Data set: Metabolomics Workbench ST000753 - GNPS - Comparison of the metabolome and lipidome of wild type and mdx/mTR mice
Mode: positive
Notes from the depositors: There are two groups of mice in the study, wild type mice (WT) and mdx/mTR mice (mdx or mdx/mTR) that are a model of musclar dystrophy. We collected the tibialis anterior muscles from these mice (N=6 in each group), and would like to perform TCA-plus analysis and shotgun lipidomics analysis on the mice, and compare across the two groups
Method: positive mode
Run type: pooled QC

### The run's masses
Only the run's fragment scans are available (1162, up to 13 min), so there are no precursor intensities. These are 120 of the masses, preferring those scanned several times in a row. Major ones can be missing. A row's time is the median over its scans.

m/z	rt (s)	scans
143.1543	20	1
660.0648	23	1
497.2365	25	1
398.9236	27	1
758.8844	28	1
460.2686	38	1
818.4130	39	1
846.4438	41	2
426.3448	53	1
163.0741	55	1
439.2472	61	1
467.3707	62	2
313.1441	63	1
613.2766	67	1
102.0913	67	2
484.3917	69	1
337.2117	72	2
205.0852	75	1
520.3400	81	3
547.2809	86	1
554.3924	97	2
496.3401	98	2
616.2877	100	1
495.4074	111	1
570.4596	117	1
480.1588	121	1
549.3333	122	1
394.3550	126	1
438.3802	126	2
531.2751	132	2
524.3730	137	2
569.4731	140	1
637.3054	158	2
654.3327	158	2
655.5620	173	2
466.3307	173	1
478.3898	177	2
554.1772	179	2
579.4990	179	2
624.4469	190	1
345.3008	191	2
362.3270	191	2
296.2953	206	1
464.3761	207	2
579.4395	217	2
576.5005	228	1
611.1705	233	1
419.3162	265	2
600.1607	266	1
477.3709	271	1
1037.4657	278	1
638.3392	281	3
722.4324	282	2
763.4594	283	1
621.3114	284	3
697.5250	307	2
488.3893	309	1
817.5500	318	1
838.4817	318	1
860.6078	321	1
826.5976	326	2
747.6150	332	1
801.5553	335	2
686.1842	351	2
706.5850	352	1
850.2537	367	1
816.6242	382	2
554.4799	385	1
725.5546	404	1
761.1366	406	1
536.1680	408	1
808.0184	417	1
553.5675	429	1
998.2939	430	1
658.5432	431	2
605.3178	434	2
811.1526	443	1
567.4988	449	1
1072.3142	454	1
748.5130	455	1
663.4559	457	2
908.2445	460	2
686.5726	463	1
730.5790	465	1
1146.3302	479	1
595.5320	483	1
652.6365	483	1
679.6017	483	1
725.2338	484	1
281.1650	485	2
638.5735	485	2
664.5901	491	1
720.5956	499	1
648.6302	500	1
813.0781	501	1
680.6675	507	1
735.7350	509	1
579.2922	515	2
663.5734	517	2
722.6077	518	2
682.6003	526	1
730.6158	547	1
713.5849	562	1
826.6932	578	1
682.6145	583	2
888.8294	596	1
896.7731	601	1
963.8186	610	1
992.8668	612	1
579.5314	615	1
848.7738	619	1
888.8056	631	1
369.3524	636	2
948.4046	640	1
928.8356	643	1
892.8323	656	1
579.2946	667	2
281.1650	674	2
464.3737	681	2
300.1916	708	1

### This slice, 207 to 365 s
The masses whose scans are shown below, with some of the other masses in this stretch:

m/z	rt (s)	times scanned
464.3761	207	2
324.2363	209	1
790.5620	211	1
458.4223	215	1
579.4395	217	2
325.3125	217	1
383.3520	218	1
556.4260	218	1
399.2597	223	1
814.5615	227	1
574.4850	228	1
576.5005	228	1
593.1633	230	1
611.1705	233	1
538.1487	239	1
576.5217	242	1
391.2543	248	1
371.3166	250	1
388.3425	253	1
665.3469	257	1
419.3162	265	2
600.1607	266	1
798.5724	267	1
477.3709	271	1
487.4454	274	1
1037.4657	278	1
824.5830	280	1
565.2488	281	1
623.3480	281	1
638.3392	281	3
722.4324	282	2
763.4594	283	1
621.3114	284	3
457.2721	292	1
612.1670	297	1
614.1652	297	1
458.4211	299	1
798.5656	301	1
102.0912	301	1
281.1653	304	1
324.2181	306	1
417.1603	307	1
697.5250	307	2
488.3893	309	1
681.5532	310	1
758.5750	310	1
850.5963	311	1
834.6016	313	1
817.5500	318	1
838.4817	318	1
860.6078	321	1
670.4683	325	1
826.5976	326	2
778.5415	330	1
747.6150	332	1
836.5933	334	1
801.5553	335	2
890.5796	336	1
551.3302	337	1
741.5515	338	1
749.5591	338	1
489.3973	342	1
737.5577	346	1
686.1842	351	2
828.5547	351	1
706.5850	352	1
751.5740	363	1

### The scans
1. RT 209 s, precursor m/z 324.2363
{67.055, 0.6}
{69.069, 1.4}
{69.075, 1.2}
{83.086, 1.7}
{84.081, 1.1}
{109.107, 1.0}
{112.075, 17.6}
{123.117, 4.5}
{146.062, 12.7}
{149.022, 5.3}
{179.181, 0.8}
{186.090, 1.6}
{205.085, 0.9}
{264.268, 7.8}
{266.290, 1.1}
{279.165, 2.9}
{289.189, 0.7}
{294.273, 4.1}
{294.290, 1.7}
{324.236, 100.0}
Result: Fragments with one fitting formula: 123.117 C9H15+, 84.081 C5H10N+, 83.086 C6H11+, 69.069 C5H9+.

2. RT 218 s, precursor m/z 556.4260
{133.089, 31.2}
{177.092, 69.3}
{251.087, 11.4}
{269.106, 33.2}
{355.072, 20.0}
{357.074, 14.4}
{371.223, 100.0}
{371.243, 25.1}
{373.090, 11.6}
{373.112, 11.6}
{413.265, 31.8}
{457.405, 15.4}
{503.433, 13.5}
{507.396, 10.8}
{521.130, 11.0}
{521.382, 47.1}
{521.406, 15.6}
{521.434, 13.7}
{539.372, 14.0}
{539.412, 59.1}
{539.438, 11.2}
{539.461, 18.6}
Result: Unassigned.

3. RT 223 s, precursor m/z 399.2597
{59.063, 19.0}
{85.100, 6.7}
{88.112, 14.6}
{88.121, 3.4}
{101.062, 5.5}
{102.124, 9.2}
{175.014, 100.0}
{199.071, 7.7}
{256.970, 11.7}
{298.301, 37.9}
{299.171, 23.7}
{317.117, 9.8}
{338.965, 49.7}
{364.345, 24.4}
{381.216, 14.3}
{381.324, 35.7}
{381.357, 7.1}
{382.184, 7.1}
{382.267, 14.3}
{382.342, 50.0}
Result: Fragments with one fitting formula: 88.112 C5H14N+, 85.100 C6H13+.

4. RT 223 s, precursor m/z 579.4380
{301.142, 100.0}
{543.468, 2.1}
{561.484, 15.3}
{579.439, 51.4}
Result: Tentative formulas, best first: C33H59N2O6+, score 0.22.

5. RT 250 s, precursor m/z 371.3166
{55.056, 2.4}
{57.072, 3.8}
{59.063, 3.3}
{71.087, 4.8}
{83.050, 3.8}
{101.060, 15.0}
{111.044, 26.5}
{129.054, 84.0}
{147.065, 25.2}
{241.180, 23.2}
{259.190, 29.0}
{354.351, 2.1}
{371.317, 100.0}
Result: C22H42O4, seen as [M+H]+. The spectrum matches Di(2-ethylhexyl) adipate, CCCCC(CC)COC(=O)CCCCC(=O)OCC(CC)CCCC (MSI level 2).
Annotated peaks: 371.317 C22H43O4+ (precursor) | 259.190 C14H27O4+ (piece *OC(=O)CCCCC(=O)OCC(CC)CCCC) | 241.180 C14H25O3+ (piece *C(=O)CCCCC(=O)OCC(CC)CCCC) | 147.065 C6H11O4+ | 129.054 C6H9O3+ | 111.044 C6H7O2+ | 101.060 C5H9O2+ | 83.050 C5H7O+ | 71.087 C5H11+

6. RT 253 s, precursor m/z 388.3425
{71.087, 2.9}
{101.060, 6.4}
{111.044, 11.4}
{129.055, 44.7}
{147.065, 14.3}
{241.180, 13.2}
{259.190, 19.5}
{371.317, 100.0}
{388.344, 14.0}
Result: Appears at about the same time as scan 5, and together they fit one molecule, C22H42O4, as [M+H]+ there and [M+NH4]+ here. So this ion is probably C22H46NO4+.
Annotated peaks: 388.344 C22H46NO4+ (precursor) | 371.317 C22H43O4+ | 259.190 C14H27O4+ | 147.065 C6H11O4+ | 129.055 C6H9O3+ | 111.044 C6H7O2+ | 101.060 C5H9O2+

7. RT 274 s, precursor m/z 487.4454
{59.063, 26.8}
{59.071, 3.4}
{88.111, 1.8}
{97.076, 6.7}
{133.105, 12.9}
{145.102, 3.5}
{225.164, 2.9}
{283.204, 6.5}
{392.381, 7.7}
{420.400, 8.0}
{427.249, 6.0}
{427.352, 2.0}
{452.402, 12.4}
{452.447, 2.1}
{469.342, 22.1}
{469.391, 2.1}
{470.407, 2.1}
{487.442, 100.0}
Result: Fragments with one fitting formula: 145.102 C11H13+, 97.076 C5H9N2+.

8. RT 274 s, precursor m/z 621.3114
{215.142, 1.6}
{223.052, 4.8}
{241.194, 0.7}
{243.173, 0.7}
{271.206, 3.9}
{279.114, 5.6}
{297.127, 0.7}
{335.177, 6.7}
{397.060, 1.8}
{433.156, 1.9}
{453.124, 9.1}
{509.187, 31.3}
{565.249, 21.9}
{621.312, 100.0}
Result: Likely formula C33H50O7P2 ([M+H]+, ion C33H51O7P2+). (p = 0.94).
Annotated peaks: 621.312 C33H51O7P2+ (precursor) | 565.249 C29H43O7P2+ | 509.187 C25H35O7P2+ | 453.124 C21H27O7P2+ | 433.156 C19H31O7P2+ | 397.060 C17H19O7P2+ | 335.177 C19H28O3P+ | 279.114 C15H20O3P+ | 271.206 C19H27O+ | 223.052 C11H12O3P+ | 215.142 C15H19O+

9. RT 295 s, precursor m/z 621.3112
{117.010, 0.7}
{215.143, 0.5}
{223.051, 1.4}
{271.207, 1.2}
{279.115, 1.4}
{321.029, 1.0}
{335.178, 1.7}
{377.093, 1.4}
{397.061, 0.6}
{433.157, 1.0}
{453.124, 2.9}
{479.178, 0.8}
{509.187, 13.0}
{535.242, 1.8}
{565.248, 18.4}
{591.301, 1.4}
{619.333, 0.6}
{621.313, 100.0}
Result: Likely formula C33H50O7P2 ([M+H]+, ion C33H51O7P2+). (p = 0.87).
Annotated peaks: 621.313 C33H51O7P2+ (precursor) | 591.301 C32H49O6P2+ | 565.248 C29H43O7P2+ | 509.187 C25H35O7P2+ | 453.124 C21H27O7P2+ | 377.093 C15H23O7P2+ | 321.029 C11H15O7P2+ | 279.115 C15H20O3P+ | 271.207 C19H27O+ | 223.051 C11H12O3P+

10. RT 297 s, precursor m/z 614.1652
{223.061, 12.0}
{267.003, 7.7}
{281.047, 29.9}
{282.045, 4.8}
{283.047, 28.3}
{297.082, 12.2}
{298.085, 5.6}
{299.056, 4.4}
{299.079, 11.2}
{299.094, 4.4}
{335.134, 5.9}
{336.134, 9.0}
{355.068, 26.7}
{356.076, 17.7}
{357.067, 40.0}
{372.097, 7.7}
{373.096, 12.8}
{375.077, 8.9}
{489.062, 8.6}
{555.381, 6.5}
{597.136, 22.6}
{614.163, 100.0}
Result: Losses from the precursor: NH3 to 597.136. Tentative formulas, best first: C28H28N3O13+, score 0.12.

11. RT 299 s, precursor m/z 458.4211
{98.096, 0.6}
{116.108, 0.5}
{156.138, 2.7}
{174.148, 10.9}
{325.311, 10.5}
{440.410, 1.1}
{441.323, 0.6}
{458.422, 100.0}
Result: Likely formula C27H55NO4 ([M+H]+, ion C27H56NO4+). (p = 0.94). Likely class: Fatty Acyls.
Annotated peaks: 458.422 C27H56NO4+ (precursor) | 440.410 C27H54NO3+ | 325.311 C21H41O2+ | 174.148 C9H20NO2+ | 156.138 C9H18NO+ | 98.096 C6H12N+
Structure candidates for C27H55NO4 [M+H]+, most likely first: 0.10 CCCCCCCCCCCCCCCCCC(=O)OC(C)CN(CC(C)O)CC(C)O (in silico) | 0.90 something else

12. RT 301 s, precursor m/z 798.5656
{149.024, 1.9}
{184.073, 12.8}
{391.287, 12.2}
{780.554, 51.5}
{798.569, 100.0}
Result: Likely formula C44H80NO9P ([M+H]+, ion C44H81NO9P+). (p = 0.91).
Annotated peaks: 798.569 C44H81NO9P+ (precursor) | 780.554 C44H79NO8P+ | 184.073 C5H15NO4P+

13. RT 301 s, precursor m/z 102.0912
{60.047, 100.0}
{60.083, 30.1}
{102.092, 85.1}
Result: Best ion formula, uncertain: C5H12NO+.

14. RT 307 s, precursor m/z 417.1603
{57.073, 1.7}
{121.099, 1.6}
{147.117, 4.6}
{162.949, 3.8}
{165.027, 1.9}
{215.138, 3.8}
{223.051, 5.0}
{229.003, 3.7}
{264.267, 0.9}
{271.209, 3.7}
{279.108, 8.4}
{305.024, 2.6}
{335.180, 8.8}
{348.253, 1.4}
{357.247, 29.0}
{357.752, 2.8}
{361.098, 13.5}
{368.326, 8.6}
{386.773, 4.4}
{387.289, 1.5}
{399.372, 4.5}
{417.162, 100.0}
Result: Losses from the precursor: C4H8 to 361.098. Fragments with one fitting formula: 147.117 C11H15+.

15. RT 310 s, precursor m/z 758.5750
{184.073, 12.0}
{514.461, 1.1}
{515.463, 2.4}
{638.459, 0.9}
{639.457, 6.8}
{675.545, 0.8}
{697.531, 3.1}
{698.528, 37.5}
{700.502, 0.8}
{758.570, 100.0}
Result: [M+H]+ of PC 34:2, C42H80NO8P. (p = 0.97).
Annotated peaks: 758.570 C42H81NO8P+ (precursor) | 698.528 C40H75O7P+• | 184.073 C5H15NO4P+

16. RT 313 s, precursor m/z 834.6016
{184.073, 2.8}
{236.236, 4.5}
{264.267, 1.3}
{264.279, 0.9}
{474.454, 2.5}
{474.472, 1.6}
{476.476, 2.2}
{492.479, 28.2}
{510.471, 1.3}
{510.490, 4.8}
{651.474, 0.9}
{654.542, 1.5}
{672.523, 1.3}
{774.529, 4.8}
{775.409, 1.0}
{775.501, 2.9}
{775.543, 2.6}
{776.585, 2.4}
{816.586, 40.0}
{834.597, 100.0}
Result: A weak lead: Hex2Cer 32:1;O2, C44H83NO13, [M+H]+. (p = 0.56).
Annotated peaks: 834.597 C44H84NO13+ (precursor) | 816.586 C44H82NO12+ | 776.585 C42H82NO11+ | 510.490 C32H64NO3+ | 492.479 C32H62NO2+ | 474.454 C28H60NO4+

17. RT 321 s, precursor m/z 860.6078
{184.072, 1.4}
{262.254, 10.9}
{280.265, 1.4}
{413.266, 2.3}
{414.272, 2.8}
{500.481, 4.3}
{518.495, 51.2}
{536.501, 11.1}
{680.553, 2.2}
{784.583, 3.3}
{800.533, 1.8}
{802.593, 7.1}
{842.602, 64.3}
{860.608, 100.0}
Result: A weak lead: Hex2Cer 34:2;O2, C46H85NO13, [M+H]+. (p = 0.82).
Annotated peaks: 860.608 C46H86NO13+ (precursor) | 842.602 C46H84NO12+ | 784.583 C40H82NO13+ | 536.501 C34H66NO3+ | 518.495 C34H64NO2+ | 414.272 C18H40NO9+ | 262.254 C18H32N+

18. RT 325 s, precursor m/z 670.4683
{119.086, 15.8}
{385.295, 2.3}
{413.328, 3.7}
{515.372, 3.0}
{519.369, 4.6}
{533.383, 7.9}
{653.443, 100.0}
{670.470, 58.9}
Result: Best ion formula, uncertain: C40H64NO7+. (p = 0.87).
Annotated peaks: 670.470 C40H64NO7+ (precursor) | 653.443 C40H61O7+ | 533.383 C32H53O6+ | 519.369 C31H51O6+ | 119.086 C9H11+

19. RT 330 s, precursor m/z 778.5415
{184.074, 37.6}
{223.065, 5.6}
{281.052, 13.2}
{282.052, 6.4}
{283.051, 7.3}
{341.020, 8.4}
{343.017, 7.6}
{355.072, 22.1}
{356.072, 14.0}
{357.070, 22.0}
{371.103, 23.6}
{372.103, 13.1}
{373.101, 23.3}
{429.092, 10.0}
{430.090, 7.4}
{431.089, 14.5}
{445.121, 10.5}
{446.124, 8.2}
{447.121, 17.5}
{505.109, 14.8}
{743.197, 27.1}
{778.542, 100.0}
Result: Fragments are those of a phosphatidylcholine. Mass fits PC 36:6, C44H76NO8P, as [M+H]+.
Annotated peaks: 778.542 C44H77NO8P+ (precursor) | 371.103 C20H20O5P+ | 355.072 C19H16O5P+ | 283.051 C16H12O3P+ | 282.052 C12H13NO5P+ | 184.074 C5H15NO4P+

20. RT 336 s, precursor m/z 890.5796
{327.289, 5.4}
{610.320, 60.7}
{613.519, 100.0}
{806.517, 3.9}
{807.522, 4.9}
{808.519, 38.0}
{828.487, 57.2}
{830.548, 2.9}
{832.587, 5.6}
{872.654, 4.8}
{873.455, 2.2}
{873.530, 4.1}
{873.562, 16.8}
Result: Ion formula C46H85NO13P+; adduct and structure open.

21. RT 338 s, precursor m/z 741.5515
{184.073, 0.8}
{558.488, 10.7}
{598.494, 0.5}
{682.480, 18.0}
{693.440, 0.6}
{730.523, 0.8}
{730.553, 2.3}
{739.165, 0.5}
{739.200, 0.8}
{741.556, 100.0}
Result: Likely formula C39H79N2O7P ([M+Na]+, ion C39H79N2NaO7P+). (p = 0.95). Likely class: Sphingolipids.
Annotated peaks: 741.556 C39H79N2NaO7P+ (precursor) | 682.480 C36H70NNaO7P+

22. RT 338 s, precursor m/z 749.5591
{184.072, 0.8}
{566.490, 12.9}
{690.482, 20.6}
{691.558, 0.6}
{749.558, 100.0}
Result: Likely formula C41H79N2O6P ([M+Na]+, ion C41H79N2NaO6P+). (p = 0.99).
Annotated peaks: 749.558 C41H79N2NaO6P+ (precursor) | 690.482 C38H70NNaO6P+

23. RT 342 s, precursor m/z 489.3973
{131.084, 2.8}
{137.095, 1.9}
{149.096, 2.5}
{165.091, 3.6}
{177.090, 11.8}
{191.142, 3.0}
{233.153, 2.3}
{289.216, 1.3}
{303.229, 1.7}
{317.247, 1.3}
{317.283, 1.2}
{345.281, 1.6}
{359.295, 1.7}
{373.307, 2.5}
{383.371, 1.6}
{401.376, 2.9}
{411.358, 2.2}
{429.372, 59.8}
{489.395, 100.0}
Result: Ion formula C31H53O4+; adduct and structure open. (p = 0.98).
Annotated peaks: 489.395 C31H53O4+ (precursor) | 429.372 C29H49O2+ | 401.376 C28H49O+ | 177.090 C11H13O2+ | 165.091 C10H13O2+ | 149.096 C10H13O+

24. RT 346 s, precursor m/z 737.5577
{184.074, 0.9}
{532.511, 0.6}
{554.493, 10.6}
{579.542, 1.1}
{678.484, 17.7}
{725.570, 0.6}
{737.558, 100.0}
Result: Likely formula C40H79N2O6P ([M+Na]+, ion C40H79N2NaO6P+). (p = 0.99).
Annotated peaks: 737.558 C40H79N2NaO6P+ (precursor) | 678.484 C37H70NNaO6P+ | 579.542 C34H72N2NaO3+

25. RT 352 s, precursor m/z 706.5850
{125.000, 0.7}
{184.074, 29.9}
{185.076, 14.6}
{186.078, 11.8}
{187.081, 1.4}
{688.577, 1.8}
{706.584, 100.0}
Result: Tentative formulas, best first: C38H81N3O6P+, score 0.21.

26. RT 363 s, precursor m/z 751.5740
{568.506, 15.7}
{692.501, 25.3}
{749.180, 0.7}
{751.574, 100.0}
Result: [M+Na]+ of SM 36:2;O2, C41H81N2O6P. (p = 0.96).
Annotated peaks: 751.574 C41H81N2NaO6P+ (precursor) | 692.501 C38H72NNaO6P+

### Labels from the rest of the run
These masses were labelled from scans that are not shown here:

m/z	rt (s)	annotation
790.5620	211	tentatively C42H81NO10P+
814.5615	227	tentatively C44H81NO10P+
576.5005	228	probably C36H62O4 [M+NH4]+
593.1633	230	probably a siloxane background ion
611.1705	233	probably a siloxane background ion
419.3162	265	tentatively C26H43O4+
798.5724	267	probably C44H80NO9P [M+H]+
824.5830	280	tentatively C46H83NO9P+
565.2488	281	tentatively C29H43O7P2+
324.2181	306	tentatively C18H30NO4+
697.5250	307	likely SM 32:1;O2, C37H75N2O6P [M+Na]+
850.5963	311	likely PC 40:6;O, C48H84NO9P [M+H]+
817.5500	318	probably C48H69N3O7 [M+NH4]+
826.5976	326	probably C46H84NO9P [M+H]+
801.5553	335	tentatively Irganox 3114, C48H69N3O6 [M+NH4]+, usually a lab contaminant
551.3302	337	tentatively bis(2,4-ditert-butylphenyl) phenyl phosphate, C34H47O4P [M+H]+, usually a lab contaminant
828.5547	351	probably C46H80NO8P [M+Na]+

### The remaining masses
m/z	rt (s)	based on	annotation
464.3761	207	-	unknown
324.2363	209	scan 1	unknown
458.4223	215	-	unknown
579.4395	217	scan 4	unknown
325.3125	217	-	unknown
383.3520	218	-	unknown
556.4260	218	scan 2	unknown
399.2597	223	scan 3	unknown
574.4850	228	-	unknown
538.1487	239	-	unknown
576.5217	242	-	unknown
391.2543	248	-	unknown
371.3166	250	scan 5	putatively Di(2-ethylhexyl) adipate, C22H42O4 [M+H]+, usually a lab contaminant
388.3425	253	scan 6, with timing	probably [M+NH4]+ of the molecule that gives 371.3166 (putatively Di(2-ethylhexyl) adipate), usually a lab contaminant
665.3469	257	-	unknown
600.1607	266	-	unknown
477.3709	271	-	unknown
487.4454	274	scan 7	unknown
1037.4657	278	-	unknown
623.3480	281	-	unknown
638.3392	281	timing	probably [M+NH4]+ of the molecule that gives 621.3114 (C33H50O7P2)
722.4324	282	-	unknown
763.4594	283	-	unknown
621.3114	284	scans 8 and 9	probably C33H50O7P2 [M+H]+
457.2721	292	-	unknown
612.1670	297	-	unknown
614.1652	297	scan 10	unknown
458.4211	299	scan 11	probably C27H55NO4 [M+H]+
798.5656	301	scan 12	probably C44H80NO9P [M+H]+
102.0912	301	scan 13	tentatively C5H12NO+
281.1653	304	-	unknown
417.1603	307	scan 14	unknown
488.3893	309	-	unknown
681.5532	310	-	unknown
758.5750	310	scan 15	PC 34:2, C42H80NO8P [M+H]+
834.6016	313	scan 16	tentatively Hex2Cer 32:1;O2, C44H83NO13 [M+H]+
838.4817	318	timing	probably [M+K]+ of the molecule that gives 817.5500 (C48H69N3O7)
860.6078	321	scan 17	tentatively Hex2Cer 34:2;O2, C46H85NO13 [M+H]+
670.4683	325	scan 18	tentatively C40H64NO7+
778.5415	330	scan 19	PC 36:6, C44H76NO8P [M+H]+
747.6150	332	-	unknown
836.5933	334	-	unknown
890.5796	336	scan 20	probably C46H85NO13P+
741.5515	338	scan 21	probably C39H79N2O7P [M+Na]+
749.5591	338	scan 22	probably C41H79N2O6P [M+Na]+
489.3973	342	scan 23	C31H53O4+
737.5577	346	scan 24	probably C40H79N2O6P [M+Na]+
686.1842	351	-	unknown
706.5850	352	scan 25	unknown
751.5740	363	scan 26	SM 36:2;O2, C41H81N2O6P [M+Na]+

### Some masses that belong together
- At 250 s, 2 masses probably come from one molecule, putatively Di(2-ethylhexyl) adipate (C22H42O4), usually a lab contaminant: 371.3166 [M+H]+ and 388.3425 [M+NH4]+.
- At 284 s, 2 masses probably come from one molecule, C33H50O7P2: 621.3114 [M+H]+ and 638.3392 [M+NH4]+.
- At 318 s, 2 masses probably come from one molecule, C48H69N3O7: 817.5500 [M+NH4]+ and 838.4817 [M+K]+.